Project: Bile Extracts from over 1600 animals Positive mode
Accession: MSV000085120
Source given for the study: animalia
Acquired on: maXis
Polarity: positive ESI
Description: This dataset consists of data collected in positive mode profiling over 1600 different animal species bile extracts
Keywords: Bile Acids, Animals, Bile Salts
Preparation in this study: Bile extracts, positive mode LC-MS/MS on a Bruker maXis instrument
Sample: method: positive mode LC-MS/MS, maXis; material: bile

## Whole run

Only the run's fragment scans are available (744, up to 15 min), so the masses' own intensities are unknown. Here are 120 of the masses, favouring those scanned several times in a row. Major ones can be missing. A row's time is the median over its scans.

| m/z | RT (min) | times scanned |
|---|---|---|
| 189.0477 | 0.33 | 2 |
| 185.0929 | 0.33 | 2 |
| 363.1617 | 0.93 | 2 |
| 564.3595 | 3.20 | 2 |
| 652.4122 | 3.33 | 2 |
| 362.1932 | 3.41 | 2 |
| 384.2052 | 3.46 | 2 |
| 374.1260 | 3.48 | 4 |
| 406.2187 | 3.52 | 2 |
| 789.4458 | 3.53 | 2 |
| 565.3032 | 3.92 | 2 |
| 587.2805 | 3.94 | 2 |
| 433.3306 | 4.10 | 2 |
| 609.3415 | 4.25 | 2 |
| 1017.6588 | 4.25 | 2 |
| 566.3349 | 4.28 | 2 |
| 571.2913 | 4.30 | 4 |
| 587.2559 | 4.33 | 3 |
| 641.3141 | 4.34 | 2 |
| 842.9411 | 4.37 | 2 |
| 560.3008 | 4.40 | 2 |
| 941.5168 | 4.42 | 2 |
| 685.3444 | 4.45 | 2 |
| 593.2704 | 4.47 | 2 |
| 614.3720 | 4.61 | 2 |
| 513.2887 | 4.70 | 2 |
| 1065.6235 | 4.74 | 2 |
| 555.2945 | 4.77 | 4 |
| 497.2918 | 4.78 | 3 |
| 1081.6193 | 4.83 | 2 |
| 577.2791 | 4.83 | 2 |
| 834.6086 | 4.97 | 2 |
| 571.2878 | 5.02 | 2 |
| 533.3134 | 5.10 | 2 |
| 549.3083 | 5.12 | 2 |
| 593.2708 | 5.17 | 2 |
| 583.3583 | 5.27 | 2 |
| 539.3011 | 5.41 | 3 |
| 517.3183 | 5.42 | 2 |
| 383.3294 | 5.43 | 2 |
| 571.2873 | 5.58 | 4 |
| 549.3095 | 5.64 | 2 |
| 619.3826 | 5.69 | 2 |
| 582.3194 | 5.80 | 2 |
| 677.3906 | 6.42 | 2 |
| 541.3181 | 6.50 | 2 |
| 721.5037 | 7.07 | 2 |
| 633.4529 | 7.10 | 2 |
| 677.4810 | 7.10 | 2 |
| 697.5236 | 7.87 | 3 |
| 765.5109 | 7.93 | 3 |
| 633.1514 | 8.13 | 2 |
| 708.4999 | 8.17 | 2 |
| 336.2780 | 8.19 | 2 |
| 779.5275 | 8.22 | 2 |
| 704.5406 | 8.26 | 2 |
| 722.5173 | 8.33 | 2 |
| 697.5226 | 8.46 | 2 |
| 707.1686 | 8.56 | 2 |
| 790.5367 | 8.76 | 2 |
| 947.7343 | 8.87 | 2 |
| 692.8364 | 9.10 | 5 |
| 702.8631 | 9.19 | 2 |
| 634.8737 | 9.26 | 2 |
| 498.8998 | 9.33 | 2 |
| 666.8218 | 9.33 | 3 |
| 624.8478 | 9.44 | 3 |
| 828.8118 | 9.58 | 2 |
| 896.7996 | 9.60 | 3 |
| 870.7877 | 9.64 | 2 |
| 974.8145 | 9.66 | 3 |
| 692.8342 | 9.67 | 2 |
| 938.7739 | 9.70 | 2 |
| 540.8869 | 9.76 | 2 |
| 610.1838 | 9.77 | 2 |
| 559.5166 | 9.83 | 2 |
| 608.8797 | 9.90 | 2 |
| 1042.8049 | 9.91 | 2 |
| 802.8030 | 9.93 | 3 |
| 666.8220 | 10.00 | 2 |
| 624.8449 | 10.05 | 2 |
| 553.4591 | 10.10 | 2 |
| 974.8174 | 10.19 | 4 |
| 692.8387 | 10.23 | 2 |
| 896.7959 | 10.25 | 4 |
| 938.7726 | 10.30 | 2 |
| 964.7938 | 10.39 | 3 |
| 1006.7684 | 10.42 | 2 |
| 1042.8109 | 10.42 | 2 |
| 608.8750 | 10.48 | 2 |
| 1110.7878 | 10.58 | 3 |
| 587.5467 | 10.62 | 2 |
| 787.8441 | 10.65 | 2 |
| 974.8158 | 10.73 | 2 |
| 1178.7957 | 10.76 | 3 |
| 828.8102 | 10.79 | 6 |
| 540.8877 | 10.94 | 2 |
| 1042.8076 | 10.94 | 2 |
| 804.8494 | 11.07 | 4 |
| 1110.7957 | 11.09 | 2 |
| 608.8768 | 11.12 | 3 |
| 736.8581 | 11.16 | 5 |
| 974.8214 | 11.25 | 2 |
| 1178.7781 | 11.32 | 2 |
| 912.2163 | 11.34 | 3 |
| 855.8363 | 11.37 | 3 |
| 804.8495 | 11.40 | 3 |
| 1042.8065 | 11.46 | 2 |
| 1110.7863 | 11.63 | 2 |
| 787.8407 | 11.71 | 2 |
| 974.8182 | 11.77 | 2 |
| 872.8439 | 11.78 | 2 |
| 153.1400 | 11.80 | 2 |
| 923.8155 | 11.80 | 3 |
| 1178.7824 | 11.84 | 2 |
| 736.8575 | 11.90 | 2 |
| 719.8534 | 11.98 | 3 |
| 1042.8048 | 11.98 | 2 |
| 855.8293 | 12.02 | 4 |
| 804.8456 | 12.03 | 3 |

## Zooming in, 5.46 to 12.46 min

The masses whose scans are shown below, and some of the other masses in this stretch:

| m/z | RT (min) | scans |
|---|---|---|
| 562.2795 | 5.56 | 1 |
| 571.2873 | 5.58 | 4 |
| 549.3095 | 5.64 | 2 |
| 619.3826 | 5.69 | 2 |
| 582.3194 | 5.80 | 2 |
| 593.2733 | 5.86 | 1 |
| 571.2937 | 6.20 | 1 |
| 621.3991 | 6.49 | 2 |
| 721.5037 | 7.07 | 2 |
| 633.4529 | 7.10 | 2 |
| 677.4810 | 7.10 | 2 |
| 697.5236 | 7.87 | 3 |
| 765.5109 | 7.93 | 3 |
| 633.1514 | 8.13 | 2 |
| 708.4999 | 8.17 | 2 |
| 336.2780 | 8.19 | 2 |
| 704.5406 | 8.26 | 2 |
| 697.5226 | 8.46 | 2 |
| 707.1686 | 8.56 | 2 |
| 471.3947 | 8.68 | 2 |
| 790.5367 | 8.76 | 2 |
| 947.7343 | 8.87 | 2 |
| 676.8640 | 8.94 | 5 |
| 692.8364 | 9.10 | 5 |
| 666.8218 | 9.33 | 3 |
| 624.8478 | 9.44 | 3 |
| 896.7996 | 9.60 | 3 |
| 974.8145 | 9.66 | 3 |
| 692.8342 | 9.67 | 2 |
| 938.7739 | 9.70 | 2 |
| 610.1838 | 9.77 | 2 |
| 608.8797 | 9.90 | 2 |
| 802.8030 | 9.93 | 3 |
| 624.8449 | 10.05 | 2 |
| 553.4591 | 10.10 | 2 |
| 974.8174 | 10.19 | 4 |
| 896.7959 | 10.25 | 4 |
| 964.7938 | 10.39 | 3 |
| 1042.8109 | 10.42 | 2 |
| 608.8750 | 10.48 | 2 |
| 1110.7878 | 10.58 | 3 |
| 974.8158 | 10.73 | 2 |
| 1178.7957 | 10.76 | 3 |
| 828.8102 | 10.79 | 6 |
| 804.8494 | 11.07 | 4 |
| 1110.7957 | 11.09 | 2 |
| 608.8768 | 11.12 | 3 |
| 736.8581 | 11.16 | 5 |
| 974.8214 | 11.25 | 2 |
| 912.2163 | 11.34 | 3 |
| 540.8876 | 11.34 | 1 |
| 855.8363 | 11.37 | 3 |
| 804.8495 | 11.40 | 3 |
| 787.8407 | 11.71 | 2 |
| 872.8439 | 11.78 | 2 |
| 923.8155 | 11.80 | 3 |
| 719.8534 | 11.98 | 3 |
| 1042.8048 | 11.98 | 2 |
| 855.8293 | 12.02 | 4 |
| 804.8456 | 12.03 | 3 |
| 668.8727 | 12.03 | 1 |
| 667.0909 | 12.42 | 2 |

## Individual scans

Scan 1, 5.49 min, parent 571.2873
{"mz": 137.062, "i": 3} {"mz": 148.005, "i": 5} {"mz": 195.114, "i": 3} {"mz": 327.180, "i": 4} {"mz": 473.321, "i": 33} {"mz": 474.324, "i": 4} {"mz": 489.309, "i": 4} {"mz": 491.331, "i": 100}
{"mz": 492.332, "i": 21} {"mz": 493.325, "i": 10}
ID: C27H48NaO9S+; most likely C27H48O9S as [M+Na]+. No structure assigned. Class: Steroids and steroid derivatives.
Peak assignments: 473.321: C27H46NaO5+ (H2O4S lost); 491.331: C27H48NaO6+ (SO3 lost)

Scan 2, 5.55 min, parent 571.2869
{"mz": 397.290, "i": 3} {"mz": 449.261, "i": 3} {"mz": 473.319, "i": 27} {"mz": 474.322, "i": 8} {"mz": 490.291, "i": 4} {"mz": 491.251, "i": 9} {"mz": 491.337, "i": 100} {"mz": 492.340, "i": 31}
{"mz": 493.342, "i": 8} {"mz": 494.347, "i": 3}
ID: C27H48NaO9S+; most likely C27H48O9S as [M+Na]+. No structure assigned. Class: Steroids and steroid derivatives.
Peak assignments: 473.319: C27H46NaO5+ (H2O4S lost); 491.337: C27H48NaO6+ (SO3 lost)

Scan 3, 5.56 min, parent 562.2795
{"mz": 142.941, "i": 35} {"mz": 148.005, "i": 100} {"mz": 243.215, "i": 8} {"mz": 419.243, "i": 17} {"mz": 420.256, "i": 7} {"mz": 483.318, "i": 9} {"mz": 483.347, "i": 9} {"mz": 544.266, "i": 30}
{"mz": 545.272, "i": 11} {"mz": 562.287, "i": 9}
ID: Tentative composition C28H45NNaO7S+.
Peak assignments: 142.941: C2NaO4S+; 148.005: C4H6NO3S+; 243.215: C15H31S+; 544.266: C28H43NNaO6S+ (H2O lost); 562.287: C28H45NNaO7S+ (precursor)

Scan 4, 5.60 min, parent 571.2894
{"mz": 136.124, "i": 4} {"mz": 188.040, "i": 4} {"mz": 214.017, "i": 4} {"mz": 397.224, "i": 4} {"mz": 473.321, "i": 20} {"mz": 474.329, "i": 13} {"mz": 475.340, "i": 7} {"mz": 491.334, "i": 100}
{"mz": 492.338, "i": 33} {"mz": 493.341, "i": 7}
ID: C27H48NaO9S+; most likely C27H48O9S as [M+Na]+. No structure assigned.
Peak assignments: 473.321: C27H46NaO5+ (H2O4S lost); 475.340: C27H48NaO5+ (O4S lost); 491.334: C27H48NaO6+ (SO3 lost)

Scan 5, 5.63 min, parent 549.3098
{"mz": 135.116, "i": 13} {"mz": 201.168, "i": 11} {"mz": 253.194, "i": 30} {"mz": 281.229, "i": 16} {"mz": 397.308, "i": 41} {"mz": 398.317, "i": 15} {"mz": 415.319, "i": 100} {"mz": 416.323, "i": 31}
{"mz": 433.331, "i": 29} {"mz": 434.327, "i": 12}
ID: Appears at about the same time as scan 1, and the two masses fit one molecule, C27H48O9S, as [M+Na]+ there and [M+H]+ here. That would make the ion C27H49O9S+.

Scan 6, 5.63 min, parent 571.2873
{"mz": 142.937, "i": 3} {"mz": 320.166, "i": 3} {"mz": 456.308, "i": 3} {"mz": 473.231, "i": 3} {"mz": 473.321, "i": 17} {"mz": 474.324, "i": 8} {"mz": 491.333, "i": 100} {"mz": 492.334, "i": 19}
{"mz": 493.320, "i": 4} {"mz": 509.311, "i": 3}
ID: C27H48NaO9S+; most likely C27H48O9S as [M+Na]+. No structure assigned. Class: Steroids and steroid derivatives.
Peak assignments: 473.321: C27H46NaO5+ (H2O4S lost); 491.333: C27H48NaO6+ (SO3 lost)

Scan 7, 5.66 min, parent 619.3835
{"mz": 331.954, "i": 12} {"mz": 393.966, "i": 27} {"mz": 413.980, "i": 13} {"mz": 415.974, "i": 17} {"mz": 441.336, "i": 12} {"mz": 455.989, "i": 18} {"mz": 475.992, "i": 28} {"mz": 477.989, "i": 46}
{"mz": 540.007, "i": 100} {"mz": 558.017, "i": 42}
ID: Ion formula C35H55O9+; adduct and structure open. A better scan would help confirm this. Some main peaks are unassigned, so the spectrum may be mixed.

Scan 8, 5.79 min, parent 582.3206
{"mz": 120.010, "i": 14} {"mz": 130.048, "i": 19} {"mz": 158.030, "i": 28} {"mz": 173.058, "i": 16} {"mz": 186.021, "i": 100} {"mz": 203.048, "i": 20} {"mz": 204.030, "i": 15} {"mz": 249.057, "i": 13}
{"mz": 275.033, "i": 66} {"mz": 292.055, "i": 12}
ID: Unknown.

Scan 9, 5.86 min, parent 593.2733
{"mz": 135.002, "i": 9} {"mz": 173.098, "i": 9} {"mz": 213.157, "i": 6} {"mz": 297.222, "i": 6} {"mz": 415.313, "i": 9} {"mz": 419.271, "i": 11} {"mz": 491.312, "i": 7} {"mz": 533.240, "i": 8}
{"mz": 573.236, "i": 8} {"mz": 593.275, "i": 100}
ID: Tentative composition C24H53KNaO8P2+. Another ion of the same compound would help confirm this.

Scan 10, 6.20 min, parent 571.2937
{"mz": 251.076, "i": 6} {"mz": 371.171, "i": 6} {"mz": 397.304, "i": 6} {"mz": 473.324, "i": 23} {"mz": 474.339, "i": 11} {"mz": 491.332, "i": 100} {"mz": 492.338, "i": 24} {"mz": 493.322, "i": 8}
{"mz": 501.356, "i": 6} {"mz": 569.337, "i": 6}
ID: C27H48NaO9S+; most likely C27H48O9S as [M+Na]+. No structure assigned. Class: Steroids and steroid derivatives.
Peak assignments: 397.304: C25H42NaO2+; 473.324: C27H46NaO5+ (H2O4S lost); 491.332: C27H48NaO6+ (SO3 lost)

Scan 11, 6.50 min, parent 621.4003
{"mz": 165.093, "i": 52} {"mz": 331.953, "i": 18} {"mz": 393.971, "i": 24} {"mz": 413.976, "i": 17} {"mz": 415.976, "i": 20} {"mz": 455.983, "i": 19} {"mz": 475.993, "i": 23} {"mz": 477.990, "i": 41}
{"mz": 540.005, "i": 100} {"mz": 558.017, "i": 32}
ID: Tentative composition C35H57O9+. A better scan would help confirm this. Some main peaks are unassigned, so the spectrum may be mixed.

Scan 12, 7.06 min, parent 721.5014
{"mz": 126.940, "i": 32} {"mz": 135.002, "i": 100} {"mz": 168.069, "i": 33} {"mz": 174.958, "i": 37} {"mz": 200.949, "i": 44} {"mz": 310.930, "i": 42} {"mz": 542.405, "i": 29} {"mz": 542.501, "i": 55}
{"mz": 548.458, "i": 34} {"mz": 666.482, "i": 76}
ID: Tentative composition C38H75KNaO8+. Another ion of the same compound would help confirm this.

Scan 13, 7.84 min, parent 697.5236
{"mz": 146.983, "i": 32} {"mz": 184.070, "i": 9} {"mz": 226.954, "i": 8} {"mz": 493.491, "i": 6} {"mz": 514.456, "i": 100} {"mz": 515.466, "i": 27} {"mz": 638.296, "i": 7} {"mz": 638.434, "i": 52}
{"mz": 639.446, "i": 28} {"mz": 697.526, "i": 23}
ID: Lipid SM 32:1;O2 (C37H75N2O6P, [M+Na]+); chains and positions are not fixed. A better scan would help confirm this.
Peak assignments: 639.446: C33H65N2NaO6P+ (C4H10 lost); 697.526: C37H75N2NaO6P+ (precursor)

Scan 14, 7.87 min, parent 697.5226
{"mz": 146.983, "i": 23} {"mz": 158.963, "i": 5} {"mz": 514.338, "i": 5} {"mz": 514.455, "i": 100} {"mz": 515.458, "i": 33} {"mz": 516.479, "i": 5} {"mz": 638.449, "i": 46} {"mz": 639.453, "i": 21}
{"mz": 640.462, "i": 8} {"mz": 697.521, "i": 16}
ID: C37H75N2NaO6P+; most likely C37H75N2O6P as [M+Na]+. No structure assigned.
Peak assignments: 638.449: C34H66NNaO6P+ (C3H9N lost); 640.462: C34H68NNaO6P+ (C3H7N lost); 697.521: C37H75N2NaO6P+ (precursor)

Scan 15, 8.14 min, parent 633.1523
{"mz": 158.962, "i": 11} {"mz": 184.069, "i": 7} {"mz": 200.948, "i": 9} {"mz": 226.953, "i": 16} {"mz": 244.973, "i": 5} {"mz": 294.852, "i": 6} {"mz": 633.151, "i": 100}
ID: Reads as siloxane background ion. A better scan would help confirm this.

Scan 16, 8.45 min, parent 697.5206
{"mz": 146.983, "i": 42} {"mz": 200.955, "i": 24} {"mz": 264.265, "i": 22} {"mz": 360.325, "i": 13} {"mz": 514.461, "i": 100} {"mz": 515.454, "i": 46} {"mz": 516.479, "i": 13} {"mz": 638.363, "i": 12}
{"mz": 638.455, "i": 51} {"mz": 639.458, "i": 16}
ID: Tentative composition C39H74N2O6P+. A better scan would help confirm this.
Peak assignments: 146.983: C4H4O4P+; 360.325: C24H42NO+; 514.461: C34H60NO2+; 516.479: C34H62NO2+; 638.455: C36H65NO6P+ (C3H9N lost)

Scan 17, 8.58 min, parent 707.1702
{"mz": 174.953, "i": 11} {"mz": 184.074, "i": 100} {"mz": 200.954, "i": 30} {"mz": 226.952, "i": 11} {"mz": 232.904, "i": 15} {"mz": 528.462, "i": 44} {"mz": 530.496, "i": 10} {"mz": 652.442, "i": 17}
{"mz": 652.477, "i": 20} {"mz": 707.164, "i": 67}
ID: Reads as siloxane background ion. A better scan would help confirm this.

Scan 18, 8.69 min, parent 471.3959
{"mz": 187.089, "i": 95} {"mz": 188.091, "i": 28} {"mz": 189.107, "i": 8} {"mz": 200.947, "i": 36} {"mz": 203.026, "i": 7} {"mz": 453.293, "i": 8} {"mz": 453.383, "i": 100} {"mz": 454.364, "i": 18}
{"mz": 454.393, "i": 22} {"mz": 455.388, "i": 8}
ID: C30H51N2O2+; most likely C30H50N2O2 as [M+H]+. No structure assigned.

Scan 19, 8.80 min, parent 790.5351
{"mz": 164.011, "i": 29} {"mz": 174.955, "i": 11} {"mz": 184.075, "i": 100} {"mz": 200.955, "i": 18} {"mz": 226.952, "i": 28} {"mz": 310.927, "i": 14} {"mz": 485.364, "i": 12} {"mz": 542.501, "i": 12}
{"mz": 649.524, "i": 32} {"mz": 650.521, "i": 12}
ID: Tentative composition C45H77NO8P+.
Peak assignments: 164.011: C4H7NO4P+; 184.075: C12H10NO+; 650.521: C39H73NO4P+

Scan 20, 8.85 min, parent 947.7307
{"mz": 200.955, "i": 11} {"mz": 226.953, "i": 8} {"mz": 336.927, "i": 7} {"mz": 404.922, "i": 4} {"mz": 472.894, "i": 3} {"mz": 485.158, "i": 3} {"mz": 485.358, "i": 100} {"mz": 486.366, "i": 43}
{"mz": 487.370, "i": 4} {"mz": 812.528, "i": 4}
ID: Tentative composition C58H100NaO8+. Another ion of the same compound would help confirm this.

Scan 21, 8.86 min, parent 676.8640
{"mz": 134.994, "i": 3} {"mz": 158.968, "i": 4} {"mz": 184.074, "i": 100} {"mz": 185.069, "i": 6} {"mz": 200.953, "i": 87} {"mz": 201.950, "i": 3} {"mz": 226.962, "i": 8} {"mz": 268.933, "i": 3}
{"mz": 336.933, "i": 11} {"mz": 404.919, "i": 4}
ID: Reads as inorganic or metal-containing ion.

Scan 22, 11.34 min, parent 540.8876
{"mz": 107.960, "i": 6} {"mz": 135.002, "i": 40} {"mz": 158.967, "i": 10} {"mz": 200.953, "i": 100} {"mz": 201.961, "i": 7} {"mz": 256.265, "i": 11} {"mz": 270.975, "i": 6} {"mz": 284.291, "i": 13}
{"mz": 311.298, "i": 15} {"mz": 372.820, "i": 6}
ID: Reads as inorganic or metal-containing ion.

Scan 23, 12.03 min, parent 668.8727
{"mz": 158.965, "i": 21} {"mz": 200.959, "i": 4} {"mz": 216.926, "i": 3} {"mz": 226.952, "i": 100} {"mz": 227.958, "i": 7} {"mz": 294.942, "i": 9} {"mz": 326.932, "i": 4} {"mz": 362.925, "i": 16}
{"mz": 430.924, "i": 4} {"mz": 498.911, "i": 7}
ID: Reads as inorganic or metal-containing ion.

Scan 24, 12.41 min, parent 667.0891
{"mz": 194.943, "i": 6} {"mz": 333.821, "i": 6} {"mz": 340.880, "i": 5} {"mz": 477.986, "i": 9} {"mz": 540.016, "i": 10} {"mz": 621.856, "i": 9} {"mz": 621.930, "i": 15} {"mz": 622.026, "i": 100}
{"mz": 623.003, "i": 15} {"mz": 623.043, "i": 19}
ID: Unknown.

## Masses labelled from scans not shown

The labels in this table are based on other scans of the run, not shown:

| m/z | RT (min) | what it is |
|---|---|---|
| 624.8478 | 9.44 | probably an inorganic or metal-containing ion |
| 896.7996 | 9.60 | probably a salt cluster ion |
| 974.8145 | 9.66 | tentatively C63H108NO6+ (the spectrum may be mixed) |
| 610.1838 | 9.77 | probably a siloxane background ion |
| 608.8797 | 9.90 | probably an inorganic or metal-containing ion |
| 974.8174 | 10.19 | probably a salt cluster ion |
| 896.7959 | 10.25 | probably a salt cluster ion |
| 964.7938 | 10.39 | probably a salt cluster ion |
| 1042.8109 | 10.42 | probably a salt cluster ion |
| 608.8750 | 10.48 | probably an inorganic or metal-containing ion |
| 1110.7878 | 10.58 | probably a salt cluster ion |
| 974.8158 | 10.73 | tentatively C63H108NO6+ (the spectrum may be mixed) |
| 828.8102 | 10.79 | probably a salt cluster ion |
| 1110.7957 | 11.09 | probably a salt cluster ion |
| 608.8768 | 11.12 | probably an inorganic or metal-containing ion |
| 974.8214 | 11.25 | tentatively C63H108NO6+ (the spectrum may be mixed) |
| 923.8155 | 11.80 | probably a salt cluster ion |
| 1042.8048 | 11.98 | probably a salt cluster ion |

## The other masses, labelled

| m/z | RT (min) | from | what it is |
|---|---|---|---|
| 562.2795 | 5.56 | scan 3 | tentatively C28H45NNaO7S+ |
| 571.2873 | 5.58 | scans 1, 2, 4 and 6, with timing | probably [M+Na]+ of the molecule that gives 549.3095 (C27H48O9S) |
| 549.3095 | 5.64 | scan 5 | probably C27H48O9S [M+H]+ (the spectrum may be mixed) |
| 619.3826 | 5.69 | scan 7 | probably C35H55O9+ (the spectrum may be mixed) |
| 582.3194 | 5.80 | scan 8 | not assigned |
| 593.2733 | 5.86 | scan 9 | tentatively C24H53KNaO8P2+ |
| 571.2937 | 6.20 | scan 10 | probably C27H48O9S [M+Na]+ |
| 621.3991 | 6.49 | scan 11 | tentatively C35H57O9+ (the spectrum may be mixed) |
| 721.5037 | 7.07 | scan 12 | tentatively C38H75KNaO8+ |
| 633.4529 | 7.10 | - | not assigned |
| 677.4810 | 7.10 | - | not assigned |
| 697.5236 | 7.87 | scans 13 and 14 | likely SM 32:1;O2, C37H75N2O6P [M+Na]+ |
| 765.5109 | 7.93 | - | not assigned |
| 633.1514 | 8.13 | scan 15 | probably a siloxane background ion |
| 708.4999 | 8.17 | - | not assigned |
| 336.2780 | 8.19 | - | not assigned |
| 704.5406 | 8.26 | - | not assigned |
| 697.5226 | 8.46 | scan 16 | tentatively C39H74N2O6P+ |
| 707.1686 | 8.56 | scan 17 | probably a siloxane background ion |
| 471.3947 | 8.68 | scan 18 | probably C30H50N2O2 [M+H]+ |
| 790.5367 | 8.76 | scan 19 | tentatively C45H77NO8P+ |
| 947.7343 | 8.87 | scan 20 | tentatively C58H100NaO8+ |
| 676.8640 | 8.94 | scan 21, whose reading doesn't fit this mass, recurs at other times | not assigned (perhaps background, or a peak's tail) |
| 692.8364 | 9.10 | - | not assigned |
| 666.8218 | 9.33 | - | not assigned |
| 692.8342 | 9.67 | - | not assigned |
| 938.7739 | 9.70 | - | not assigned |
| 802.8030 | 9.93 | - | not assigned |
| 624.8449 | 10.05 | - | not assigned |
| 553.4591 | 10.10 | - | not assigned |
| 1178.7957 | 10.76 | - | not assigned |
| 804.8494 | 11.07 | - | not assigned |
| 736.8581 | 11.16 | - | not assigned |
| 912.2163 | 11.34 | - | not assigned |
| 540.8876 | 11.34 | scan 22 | probably an inorganic or metal-containing ion |
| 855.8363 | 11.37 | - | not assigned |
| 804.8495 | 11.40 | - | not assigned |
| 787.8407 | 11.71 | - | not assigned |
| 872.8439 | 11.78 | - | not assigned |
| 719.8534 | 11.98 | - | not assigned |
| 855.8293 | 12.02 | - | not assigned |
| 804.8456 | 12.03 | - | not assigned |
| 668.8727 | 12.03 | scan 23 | probably an inorganic or metal-containing ion |
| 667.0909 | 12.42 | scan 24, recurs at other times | not assigned (perhaps background, or a peak's tail) |

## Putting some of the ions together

- At 5.64 min, 2 masses probably come from one molecule, C27H48O9S: 549.3095 [M+H]+ and 571.2873 [M+Na]+.